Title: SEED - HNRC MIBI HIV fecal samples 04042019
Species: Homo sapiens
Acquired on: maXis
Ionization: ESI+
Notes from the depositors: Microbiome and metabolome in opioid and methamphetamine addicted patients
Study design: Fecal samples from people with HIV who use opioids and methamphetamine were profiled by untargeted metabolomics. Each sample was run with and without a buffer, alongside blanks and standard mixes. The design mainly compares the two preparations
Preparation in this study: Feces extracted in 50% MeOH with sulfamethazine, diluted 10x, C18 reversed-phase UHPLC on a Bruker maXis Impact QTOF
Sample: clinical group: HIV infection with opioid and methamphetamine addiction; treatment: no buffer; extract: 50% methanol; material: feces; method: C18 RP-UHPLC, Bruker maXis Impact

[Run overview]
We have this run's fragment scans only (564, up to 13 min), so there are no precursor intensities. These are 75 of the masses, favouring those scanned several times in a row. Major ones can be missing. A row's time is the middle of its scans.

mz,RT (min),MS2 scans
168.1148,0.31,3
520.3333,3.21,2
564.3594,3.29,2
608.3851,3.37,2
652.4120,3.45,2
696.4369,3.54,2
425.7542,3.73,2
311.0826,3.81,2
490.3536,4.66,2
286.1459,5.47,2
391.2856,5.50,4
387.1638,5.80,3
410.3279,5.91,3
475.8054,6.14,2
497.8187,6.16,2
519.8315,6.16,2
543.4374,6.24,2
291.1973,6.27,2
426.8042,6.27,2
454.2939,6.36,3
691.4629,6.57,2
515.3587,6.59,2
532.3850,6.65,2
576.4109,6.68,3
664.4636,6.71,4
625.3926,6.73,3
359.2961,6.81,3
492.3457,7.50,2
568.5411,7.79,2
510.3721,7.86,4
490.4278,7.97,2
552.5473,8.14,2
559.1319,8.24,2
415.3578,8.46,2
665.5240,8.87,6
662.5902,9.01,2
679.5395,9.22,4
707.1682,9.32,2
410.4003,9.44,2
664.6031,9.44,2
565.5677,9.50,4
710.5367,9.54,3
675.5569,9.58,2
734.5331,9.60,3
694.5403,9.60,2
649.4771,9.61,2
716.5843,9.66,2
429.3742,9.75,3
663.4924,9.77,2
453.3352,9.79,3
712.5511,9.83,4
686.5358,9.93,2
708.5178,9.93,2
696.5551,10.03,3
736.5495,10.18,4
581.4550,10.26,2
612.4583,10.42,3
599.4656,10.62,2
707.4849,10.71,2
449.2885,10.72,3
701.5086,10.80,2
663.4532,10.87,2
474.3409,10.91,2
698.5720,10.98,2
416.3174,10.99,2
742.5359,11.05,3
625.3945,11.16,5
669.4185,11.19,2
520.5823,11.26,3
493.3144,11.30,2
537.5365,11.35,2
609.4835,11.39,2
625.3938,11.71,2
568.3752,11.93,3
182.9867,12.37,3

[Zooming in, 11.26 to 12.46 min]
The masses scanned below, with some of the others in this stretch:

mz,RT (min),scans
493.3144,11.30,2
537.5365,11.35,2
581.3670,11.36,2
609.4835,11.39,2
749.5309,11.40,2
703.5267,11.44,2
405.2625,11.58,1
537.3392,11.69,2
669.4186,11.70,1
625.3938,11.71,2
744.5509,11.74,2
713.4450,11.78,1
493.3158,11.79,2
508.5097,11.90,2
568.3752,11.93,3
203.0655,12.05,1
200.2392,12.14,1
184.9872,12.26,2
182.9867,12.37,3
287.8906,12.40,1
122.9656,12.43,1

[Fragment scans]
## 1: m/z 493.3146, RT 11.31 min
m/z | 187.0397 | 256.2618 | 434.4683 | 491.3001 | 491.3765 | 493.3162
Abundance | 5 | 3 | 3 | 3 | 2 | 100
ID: The ion is C26H46NaO7+. This ion alone may not settle the call.

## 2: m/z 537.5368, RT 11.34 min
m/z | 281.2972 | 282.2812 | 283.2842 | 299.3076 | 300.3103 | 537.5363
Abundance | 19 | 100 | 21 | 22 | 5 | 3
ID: [M+H]+ of C34H68N2O2; a weak lead is N-[2-(hexadecanoylamino)ethyl]hexadecanamide, CCCCCCCCCCCCCCCC(=O)NCCNC(=O)CCCCCCCCCCCCCCC or something close to it. Class: Fatty Acyls.
Peak assignments: 281.2972: C18H37N2+; 282.2812: C18H36NO+; 299.3076: C18H39N2O+; 537.5363: C34H69N2O2+ precursor

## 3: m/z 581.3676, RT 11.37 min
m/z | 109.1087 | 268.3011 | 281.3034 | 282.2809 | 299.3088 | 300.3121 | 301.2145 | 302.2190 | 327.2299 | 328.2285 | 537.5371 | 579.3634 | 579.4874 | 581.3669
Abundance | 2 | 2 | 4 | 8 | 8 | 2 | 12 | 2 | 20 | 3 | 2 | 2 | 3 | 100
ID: [M+Na]+ of C30H54O9; best candidate, uncertain: Anapoe-X-114, CC(C)(C)CC(C)(C)c1ccc(OCCOCCOCCOCCOCCOCCOCCOCCO)cc1. This ion alone may not settle the call.
Peak assignments: 301.2145: C18H30NaO2+; 327.2299: C20H32NaO2+

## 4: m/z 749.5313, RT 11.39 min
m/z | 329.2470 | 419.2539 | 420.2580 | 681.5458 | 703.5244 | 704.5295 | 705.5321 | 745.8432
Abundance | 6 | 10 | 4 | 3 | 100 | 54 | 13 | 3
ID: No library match. Formula candidates: C42H73N2O9+, score 0.20.

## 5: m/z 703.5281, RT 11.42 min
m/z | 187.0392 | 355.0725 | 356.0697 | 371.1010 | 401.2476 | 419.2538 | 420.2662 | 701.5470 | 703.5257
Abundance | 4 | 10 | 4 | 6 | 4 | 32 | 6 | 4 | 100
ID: Tentative composition C39H72N2NaO7+.
Peak assignments: 401.2476: C21H34N2NaO4+; 419.2538: C21H36N2NaO5+; 703.5257: C39H72N2NaO7+ precursor

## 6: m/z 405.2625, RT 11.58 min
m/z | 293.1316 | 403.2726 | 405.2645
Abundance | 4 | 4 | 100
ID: Tentative composition C22H38NaO5+. This scan alone may not settle the call.

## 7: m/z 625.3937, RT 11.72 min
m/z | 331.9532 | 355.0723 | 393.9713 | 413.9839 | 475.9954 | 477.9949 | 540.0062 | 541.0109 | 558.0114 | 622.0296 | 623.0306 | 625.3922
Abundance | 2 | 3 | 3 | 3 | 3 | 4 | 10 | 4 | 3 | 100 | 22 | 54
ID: The ion is C32H58NaO10+. This ion alone may not settle the call. Much of the strong signal is not assigned to this ion.

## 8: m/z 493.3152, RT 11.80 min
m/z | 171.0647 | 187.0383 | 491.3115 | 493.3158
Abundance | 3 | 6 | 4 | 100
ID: [M+Na]+ of C26H46O7; best candidate, uncertain: CC(C)(C)CC(C)(C)c1ccc(OCCOCCOCCOCCOCCOCCO)cc1. Class: Benzene and substituted derivatives. This ion alone may not settle the call.
Peak assignments: 171.0647: C6H12NaO4+

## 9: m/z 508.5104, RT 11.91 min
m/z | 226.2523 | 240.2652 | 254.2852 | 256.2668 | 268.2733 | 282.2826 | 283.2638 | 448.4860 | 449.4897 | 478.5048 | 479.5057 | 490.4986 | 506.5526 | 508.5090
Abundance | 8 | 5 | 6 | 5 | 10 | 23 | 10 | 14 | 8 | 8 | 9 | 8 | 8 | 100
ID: Tentative composition C33H66NO2+.

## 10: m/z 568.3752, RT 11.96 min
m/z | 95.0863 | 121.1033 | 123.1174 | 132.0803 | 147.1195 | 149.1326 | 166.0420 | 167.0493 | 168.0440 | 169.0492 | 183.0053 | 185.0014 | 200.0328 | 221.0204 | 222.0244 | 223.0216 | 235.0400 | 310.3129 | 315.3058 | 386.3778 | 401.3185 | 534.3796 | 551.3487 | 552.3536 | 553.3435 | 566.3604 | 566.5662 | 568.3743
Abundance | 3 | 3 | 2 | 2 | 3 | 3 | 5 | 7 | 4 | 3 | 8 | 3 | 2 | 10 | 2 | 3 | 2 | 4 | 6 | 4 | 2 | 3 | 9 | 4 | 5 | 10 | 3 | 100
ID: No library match. Formula candidates: C31H51N3NaO5+, score 0.10. Losses from the precursor: NH3 to 551.3487. By mass alone: 121.1033 C9H13+, 95.0863 C7H11+.

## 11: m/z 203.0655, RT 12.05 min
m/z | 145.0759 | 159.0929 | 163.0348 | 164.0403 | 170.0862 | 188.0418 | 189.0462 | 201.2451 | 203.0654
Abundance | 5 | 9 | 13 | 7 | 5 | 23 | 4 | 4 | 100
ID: Likely formula C11H10N2S ([M+H]+, ion C11H11N2S+). Class: Benzimidazoles.
Ranked candidates: 1,6-dimethyl-[1,3]thiazolo[3,2-a]benzimidazole, Cc1ccc2c(c1)nc1scc(C)n12 as [M+H]+, p=0.27; 1,4-dimethyl-[1,3]thiazolo[3,2-a]benzimidazol-4-ium, Cc1csc2n1c1ccccc1[n+]2C as [M]+, p=0.15; Cc1ccc2nc3scc(C)n3c2c1 as [M+H]+ (in silico), p=0.10; something else, p=0.48
Peak assignments: 159.0929: C10H11N2+ (CS lost); 163.0348: C8H7N2S+ (C3H4 lost); 203.0654: C11H11N2S+ precursor

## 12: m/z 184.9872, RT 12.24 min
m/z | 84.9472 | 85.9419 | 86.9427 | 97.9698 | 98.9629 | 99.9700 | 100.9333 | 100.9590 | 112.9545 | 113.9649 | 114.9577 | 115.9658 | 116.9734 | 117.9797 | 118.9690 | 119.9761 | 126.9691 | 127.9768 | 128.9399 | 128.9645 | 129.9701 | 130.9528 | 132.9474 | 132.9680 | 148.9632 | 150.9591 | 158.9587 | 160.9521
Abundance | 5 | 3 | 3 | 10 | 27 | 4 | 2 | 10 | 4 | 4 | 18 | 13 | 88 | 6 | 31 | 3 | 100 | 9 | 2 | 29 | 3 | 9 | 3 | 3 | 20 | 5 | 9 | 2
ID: Likely inorganic or metal-containing ion.

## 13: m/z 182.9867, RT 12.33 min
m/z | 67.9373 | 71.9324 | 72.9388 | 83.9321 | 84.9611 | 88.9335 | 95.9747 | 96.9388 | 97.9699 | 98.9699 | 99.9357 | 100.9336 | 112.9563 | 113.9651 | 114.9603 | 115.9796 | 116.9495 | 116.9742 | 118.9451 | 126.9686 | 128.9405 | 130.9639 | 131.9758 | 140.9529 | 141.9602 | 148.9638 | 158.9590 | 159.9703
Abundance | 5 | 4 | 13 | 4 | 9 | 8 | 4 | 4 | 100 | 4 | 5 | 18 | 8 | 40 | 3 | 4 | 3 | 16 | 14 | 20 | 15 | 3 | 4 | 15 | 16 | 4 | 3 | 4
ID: Likely inorganic or metal-containing ion.

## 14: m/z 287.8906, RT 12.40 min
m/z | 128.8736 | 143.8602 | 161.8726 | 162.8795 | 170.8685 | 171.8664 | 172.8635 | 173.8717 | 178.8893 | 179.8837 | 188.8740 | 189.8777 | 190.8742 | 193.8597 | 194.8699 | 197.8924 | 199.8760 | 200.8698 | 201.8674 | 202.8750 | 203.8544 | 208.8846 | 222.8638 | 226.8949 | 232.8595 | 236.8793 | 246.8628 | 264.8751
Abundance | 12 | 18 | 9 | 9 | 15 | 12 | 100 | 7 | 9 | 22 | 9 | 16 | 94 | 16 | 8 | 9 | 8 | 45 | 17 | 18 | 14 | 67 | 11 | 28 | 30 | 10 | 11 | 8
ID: Likely inorganic or metal-containing ion.

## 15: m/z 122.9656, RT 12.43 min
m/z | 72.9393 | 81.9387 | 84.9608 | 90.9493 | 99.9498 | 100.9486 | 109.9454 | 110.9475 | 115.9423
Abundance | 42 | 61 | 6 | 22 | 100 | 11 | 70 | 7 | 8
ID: Likely inorganic or metal-containing ion.

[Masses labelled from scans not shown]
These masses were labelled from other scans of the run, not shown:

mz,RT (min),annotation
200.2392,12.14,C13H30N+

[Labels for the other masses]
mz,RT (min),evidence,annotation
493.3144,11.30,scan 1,"probably C26H46NaO7+, in a PEG-type series, so probably a contaminant"
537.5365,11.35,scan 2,"tentatively N-[2-(hexadecanoylamino)ethyl]hexadecanamide or an isomer, C34H68N2O2 [M+H]+, usually a lab contaminant"
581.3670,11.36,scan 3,"tentatively Anapoe-X-114, C30H54O9 [M+Na]+, usually a lab contaminant"
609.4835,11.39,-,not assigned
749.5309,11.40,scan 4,not assigned
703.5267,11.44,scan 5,tentatively C39H72N2NaO7+
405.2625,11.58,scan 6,"tentatively C22H38NaO5+, in a PEG-type series, so probably a contaminant"
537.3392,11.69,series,"probably an ethoxylated polymer, one of a series with steps of C2H4O"
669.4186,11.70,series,"probably an ethoxylated polymer, one of a series with steps of C2H4O"
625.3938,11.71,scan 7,"probably C32H58NaO10+ (the spectrum may be mixed), in a PEG-type series, so probably a contaminant"
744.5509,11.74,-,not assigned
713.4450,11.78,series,"probably an ethoxylated polymer, one of a series with steps of C2H4O"
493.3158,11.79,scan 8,"tentatively CC(C)(C)CC(C)(C)c1ccc(OCCOCCOCCOCCOCCOCCO)cc1, C26H46O7 [M+Na]+, usually a lab contaminant"
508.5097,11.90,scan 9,tentatively C33H66NO2+
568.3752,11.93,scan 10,not assigned
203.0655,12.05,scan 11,probably C11H10N2S [M+H]+
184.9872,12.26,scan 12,probably an inorganic or metal-containing ion
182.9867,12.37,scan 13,probably an inorganic or metal-containing ion
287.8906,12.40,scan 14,probably an inorganic or metal-containing ion
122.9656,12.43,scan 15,probably an inorganic or metal-containing ion